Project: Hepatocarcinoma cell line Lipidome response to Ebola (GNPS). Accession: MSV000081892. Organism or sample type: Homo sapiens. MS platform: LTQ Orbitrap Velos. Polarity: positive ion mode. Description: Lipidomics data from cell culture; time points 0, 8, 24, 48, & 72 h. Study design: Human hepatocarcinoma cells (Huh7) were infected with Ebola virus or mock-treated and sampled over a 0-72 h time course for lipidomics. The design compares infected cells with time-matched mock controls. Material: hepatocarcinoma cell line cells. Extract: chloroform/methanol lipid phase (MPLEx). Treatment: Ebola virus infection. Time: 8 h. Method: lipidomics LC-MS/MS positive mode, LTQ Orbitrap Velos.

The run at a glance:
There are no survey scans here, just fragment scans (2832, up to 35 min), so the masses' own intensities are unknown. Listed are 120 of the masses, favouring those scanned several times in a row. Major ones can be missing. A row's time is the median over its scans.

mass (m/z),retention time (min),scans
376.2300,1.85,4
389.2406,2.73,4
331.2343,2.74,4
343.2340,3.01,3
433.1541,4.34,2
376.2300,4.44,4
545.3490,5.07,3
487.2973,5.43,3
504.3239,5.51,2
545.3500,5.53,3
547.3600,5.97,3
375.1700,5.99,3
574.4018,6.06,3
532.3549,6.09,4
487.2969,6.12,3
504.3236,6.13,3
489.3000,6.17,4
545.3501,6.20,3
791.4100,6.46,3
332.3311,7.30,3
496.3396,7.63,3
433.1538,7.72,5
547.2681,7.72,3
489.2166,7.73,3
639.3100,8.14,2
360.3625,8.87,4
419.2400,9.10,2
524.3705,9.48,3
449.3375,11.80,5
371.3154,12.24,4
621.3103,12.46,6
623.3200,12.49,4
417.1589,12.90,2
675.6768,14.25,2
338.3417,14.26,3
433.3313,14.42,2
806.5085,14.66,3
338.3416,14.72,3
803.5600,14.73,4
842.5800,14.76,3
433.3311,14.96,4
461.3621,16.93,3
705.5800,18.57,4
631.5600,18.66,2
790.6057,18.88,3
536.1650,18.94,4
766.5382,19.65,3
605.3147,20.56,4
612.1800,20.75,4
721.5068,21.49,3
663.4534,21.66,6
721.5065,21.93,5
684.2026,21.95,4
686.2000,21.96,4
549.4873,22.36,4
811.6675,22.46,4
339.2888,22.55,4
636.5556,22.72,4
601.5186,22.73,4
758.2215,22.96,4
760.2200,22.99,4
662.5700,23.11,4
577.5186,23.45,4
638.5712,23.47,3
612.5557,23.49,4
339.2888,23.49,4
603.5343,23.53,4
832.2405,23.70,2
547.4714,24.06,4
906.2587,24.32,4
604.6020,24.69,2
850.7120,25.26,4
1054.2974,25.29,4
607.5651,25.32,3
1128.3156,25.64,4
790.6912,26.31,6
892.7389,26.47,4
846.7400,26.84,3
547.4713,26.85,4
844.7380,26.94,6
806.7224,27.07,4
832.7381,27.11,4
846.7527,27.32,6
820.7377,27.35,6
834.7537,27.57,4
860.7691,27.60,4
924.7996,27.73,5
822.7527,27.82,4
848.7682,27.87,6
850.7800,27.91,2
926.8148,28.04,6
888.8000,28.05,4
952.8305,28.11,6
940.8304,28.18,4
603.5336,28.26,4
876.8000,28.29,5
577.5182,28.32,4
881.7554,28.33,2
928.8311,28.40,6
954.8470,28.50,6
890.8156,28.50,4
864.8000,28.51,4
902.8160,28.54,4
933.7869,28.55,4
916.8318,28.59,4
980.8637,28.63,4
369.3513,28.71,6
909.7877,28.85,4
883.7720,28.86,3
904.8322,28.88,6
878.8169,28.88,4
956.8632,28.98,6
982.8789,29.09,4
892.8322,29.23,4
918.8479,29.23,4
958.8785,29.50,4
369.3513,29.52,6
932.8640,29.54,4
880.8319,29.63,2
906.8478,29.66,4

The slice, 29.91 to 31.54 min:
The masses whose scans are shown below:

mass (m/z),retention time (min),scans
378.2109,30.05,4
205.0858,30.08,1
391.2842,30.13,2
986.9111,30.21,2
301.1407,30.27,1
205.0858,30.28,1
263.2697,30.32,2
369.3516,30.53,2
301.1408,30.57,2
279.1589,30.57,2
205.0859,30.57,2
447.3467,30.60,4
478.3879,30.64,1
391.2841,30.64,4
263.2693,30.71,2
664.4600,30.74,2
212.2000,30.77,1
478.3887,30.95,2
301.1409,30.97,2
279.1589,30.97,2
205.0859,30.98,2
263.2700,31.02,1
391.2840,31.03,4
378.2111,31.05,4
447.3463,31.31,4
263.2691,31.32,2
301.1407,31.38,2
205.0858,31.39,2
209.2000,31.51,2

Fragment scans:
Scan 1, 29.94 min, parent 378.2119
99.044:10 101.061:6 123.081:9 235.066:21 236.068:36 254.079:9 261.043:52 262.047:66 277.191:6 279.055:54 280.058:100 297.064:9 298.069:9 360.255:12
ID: Low-mass fragments fit 123.081 C8H11O+, 99.044 C5H7O2+. No formula scored well. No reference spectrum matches.

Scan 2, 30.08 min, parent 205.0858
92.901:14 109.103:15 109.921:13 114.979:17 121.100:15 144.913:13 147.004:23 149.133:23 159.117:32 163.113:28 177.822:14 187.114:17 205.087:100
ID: Best ion formula, uncertain: C12H13O3+. This scan alone may not settle the call.

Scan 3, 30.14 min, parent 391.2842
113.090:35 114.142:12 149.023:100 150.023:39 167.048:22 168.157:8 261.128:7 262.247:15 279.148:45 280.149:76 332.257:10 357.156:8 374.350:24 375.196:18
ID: Best ion formula, uncertain: C24H39O4+. This scan alone may not settle the call. Some main peaks are unassigned, so the spectrum may be mixed.

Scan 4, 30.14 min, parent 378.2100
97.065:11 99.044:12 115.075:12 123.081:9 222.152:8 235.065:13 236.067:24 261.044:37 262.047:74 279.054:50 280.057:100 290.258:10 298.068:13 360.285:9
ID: Low-mass fragments fit 123.081 C8H11O+, 115.075 C6H11O2+, 97.065 C6H9O+. No formula scored well. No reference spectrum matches.

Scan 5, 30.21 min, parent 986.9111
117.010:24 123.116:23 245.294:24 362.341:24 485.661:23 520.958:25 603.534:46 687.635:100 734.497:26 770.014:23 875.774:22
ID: Ion formula C63H120NO6+; adduct and structure open.

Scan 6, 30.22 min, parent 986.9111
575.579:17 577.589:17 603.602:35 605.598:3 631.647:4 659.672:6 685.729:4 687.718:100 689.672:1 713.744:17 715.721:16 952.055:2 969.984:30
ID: Best ion formula, uncertain: C63H120NO6+. This scan alone may not settle the call.

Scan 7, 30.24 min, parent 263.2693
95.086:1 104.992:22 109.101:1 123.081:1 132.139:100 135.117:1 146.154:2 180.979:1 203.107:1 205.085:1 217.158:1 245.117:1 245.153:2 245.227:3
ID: Best ion formula, uncertain: C14H35N2O2+.

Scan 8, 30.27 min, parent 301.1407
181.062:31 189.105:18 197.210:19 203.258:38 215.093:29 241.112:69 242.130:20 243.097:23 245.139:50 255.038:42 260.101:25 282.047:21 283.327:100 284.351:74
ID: Ion formula C16H22NaO4+; adduct and structure open. This ion alone may not settle the call.

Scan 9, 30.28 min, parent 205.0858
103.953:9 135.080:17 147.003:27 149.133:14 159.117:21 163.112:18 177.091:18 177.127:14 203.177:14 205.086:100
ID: Neutral losses: CO to 177.091. Best ion formula, uncertain: C12H13O3+. This scan alone may not settle the call.

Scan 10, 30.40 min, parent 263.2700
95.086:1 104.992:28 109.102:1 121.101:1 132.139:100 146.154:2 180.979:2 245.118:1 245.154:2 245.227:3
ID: Best ion formula, uncertain: C14H35N2O2+.

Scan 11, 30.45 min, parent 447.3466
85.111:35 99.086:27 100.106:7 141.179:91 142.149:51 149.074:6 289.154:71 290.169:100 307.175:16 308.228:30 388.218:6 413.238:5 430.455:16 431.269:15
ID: Best ion formula, uncertain: C28H47O4+. This scan alone may not settle the call. Some main peaks are unassigned, so the spectrum may be mixed.

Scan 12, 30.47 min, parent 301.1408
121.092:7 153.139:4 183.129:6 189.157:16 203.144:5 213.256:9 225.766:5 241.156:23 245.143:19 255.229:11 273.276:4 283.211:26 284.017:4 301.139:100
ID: Low-mass fragments fit 153.139 C9H17N2+. No formula scored well. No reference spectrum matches.

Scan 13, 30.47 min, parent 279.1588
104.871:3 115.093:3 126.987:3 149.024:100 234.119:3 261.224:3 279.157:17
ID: Likely formula C16H22O4 ([M+H]+, ion C16H23O4+). Likely class: Benzene and substituted derivatives.
Possible structures for C16H22O4 [M+H]+ (probability): Dibutyl phthalate, CCCCOC(=O)c1ccccc1C(=O)OCCCC 0.29; Diisobutyl phthalate, CC(C)COC(=O)c1ccccc1C(=O)OCC(C)C 0.08; Octyl hydrogen phthalate, CCCCCCCCOC(=O)c1ccccc1C(=O)O 0.07; 2-Methyl butyl propyl phthalate, CCCOC(=O)c1ccccc1C(=O)OCC(C)CC 0.03; other 0.53

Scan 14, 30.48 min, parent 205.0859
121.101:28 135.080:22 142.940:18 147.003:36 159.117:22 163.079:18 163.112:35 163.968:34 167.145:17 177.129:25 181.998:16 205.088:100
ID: Best ion formula, uncertain: C12H13O3+. This scan alone may not settle the call.

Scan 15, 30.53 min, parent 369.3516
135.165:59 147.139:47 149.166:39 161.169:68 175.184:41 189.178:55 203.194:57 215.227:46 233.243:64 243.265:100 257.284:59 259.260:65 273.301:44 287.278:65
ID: Ion formula C27H45+; adduct and structure open. This scan alone may not settle the call. Some main peaks are unassigned, so the spectrum may be mixed.

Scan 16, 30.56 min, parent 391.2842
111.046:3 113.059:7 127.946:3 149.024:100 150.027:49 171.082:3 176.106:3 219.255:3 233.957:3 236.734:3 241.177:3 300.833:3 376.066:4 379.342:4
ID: Tentatively Dioctyl Phthalate, CCCCCCCCOC(=O)c1ccccc1C(=O)OCCCCCCCC or a related isomer (C24H38O4, [M+H]+). Likely class: Benzene and substituted derivatives.
Possible structures for C24H38O4 [M+H]+ (probability): Dioctyl Phthalate, CCCCCCCCOC(=O)c1ccccc1C(=O)OCCCCCCCC 0.07; Di-n-2-propylpentylphthalate, CCCC(CCC)COC(=O)c1ccccc1C(=O)OCC(CCC)CCC 0.06; Diisooctyl phthalate, CC(C)CCCCCOC(=O)c1ccccc1C(=O)OCCCCCC(C)C 0.06; other 0.81

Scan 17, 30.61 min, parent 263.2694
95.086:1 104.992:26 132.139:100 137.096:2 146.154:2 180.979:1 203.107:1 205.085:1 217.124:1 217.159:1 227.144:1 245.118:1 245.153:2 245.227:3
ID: Best ion formula, uncertain: C14H35N2O2+.

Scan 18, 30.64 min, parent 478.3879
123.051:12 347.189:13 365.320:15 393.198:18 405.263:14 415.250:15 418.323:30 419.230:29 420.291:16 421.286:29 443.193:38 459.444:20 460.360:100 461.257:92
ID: Best ion formula, uncertain: C29H52NO4+. This scan alone may not settle the call. Some main peaks are unassigned, so the spectrum may be mixed.

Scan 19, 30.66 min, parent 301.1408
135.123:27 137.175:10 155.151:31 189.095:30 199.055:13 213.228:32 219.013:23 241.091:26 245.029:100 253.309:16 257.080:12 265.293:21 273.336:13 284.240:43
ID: Best ion formula, uncertain: C16H22NaO4+. This scan alone may not settle the call.

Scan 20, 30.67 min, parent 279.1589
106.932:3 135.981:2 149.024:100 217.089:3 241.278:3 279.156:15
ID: Likely formula C16H22O4 ([M+H]+, ion C16H23O4+). Likely class: Benzene and substituted derivatives.
Possible structures for C16H22O4 [M+H]+ (probability): Diisobutyl phthalate, CC(C)COC(=O)c1ccccc1C(=O)OCC(C)C 0.27; Dibutyl phthalate, CCCCOC(=O)c1ccccc1C(=O)OCCCC 0.08; Octyl hydrogen phthalate, CCCCCCCCOC(=O)c1ccccc1C(=O)O 0.07; other 0.58

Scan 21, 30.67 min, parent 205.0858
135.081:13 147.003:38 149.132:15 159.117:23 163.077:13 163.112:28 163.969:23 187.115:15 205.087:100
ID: Best ion formula, uncertain: C12H13O3+. This spectrum alone may not be enough to confirm it.

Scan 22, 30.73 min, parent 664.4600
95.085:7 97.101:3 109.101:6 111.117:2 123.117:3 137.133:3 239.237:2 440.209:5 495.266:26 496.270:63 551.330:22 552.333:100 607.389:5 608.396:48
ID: Low-mass fragments fit 109.101 C8H13+, 95.085 C7H11+. No formula scored well. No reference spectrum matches.

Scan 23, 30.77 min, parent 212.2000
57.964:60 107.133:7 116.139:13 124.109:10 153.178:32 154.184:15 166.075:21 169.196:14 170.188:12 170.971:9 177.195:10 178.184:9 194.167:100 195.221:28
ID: Best ion formula, uncertain: C13H26NO+. This scan alone may not settle the call. Some main peaks are unassigned, so the spectrum may be mixed.

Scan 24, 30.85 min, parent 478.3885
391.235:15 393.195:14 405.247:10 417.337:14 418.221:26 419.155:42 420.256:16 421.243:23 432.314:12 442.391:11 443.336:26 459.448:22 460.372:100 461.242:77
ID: Best ion formula, uncertain: C29H52NO4+.

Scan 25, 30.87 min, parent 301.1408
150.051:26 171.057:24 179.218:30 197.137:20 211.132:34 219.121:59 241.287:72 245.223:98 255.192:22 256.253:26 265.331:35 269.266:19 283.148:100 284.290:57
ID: Best ion formula, uncertain: C16H22NaO4+. This scan alone may not settle the call.

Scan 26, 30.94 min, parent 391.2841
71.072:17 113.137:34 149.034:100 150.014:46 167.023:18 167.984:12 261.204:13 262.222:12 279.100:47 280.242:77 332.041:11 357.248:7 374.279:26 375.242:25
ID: Best ion formula, uncertain: C24H39O4+. This scan alone may not settle the call. Some main peaks are unassigned, so the spectrum may be mixed.

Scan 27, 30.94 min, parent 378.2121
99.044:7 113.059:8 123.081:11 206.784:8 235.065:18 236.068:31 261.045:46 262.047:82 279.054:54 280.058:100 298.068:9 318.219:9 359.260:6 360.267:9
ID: Low-mass fragments fit 123.081 C8H11O+, 99.044 C5H7O2+. No formula scored well. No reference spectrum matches.

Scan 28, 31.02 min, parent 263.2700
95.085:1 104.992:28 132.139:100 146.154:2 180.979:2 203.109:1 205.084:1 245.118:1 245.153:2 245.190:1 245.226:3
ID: Best ion formula, uncertain: C14H35N2O2+.

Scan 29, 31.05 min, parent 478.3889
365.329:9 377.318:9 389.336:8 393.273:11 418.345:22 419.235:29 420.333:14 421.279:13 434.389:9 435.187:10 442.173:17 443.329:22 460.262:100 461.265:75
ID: Best ion formula, uncertain: C29H52NO4+. This scan alone may not settle the call. Some main peaks are unassigned, so the spectrum may be mixed.

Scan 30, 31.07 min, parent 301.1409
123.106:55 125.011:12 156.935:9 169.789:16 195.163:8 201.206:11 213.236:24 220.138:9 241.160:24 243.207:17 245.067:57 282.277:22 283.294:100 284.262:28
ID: Best ion formula, uncertain: C16H22NaO4+. This scan alone may not settle the call.

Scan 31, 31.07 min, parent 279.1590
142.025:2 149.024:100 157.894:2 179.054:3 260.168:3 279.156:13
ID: Likely formula C16H22O4 ([M+H]+, ion C16H23O4+). Likely class: Benzene and substituted derivatives.
Possible structures for C16H22O4 [M+H]+ (probability): Dibutyl phthalate, CCCCOC(=O)c1ccccc1C(=O)OCCCC 0.27; Diisobutyl phthalate, CC(C)COC(=O)c1ccccc1C(=O)OCC(C)C 0.08; Octyl hydrogen phthalate, CCCCCCCCOC(=O)c1ccccc1C(=O)O 0.07; other 0.58

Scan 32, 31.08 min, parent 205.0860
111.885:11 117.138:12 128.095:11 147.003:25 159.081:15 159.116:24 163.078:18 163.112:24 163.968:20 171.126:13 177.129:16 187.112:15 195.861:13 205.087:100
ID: Neutral losses: CH2O2 to 159.081. Best ion formula, uncertain: C12H13O3+. This scan alone may not settle the call.

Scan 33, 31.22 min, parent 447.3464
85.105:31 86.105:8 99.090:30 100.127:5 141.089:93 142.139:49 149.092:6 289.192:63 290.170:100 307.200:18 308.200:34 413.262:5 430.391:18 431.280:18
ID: Best ion formula, uncertain: C28H47O4+. This scan alone may not settle the call. Some main peaks are unassigned, so the spectrum may be mixed.

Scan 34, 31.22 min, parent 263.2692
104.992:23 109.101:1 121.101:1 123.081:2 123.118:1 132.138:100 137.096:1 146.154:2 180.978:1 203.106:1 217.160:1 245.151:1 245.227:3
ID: Best ion formula, uncertain: C14H35N2O2+.

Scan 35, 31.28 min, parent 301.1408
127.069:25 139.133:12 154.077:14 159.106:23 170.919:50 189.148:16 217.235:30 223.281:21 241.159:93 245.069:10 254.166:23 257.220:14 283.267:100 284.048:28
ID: Best ion formula, uncertain: C16H22NaO4+. This scan alone may not settle the call.

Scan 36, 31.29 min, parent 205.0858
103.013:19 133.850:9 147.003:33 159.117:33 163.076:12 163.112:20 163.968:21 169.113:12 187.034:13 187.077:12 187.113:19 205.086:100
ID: Neutral losses: H2O to 187.077, C2H2O to 163.076. Best ion formula, uncertain: C12H13O3+. This scan alone may not settle the call.

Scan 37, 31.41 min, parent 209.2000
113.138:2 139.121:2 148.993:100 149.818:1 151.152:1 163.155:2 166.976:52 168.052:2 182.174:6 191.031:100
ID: Reads as siloxane background ion. This scan alone may not settle the call.

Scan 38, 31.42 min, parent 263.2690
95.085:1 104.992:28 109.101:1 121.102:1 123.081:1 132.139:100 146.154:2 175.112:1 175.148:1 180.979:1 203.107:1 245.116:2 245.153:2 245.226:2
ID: Best ion formula, uncertain: C14H35N2O2+.

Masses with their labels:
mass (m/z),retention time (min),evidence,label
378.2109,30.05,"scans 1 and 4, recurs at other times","unknown (perhaps background, or a peak's tail)"
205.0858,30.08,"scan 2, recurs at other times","tentatively C12H13O3+ (perhaps background, or a peak's tail)"
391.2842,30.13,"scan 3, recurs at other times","tentatively C24H39O4+ (the spectrum may be mixed) (perhaps background, or a peak's tail)"
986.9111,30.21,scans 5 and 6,probably C63H120NO6+
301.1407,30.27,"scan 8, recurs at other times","probably C16H22NaO4+ (perhaps background, or a peak's tail)"
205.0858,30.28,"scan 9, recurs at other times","tentatively C12H13O3+ (perhaps background, or a peak's tail)"
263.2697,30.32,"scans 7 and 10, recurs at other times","tentatively C14H35N2O2+ (perhaps background, or a peak's tail)"
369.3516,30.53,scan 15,probably C27H45+ (the spectrum may be mixed)
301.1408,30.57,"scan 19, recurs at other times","tentatively C16H22NaO4+ (perhaps background, or a peak's tail)"
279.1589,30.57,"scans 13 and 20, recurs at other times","probably C16H22O4 [M+H]+ (perhaps background, or a peak's tail)"
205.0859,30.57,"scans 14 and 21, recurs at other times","tentatively C12H13O3+ (perhaps background, or a peak's tail)"
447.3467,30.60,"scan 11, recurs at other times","tentatively C28H47O4+ (the spectrum may be mixed) (perhaps background, or a peak's tail)"
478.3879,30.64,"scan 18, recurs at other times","tentatively C29H52NO4+ (the spectrum may be mixed) (perhaps background, or a peak's tail)"
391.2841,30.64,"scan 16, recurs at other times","tentatively Dioctyl Phthalate or an isomer, C24H38O4 [M+H]+, usually a lab contaminant (perhaps background, or a peak's tail)"
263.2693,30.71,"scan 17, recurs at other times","tentatively C14H35N2O2+ (perhaps background, or a peak's tail)"
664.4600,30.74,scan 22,unknown
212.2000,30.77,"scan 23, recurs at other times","tentatively C13H26NO+ (the spectrum may be mixed) (perhaps background, or a peak's tail)"
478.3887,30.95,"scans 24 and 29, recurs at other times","tentatively C29H52NO4+ (perhaps background, or a peak's tail)"
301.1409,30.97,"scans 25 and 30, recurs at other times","tentatively C16H22NaO4+ (perhaps background, or a peak's tail)"
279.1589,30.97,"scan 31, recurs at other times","probably C16H22O4 [M+H]+ (perhaps background, or a peak's tail)"
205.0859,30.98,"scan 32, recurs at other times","tentatively C12H13O3+ (perhaps background, or a peak's tail)"
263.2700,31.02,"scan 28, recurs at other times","tentatively C14H35N2O2+ (perhaps background, or a peak's tail)"
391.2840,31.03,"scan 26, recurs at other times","tentatively C24H39O4+ (the spectrum may be mixed) (perhaps background, or a peak's tail)"
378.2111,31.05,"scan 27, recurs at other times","unknown (perhaps background, or a peak's tail)"
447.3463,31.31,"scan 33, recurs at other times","tentatively C28H47O4+ (the spectrum may be mixed) (perhaps background, or a peak's tail)"
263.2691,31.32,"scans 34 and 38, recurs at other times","tentatively C14H35N2O2+ (perhaps background, or a peak's tail)"
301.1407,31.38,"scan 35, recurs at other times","tentatively C16H22NaO4+ (perhaps background, or a peak's tail)"
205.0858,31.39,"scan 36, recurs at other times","tentatively C12H13O3+ (perhaps background, or a peak's tail)"
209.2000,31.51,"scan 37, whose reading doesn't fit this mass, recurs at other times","unknown (perhaps background, or a peak's tail)"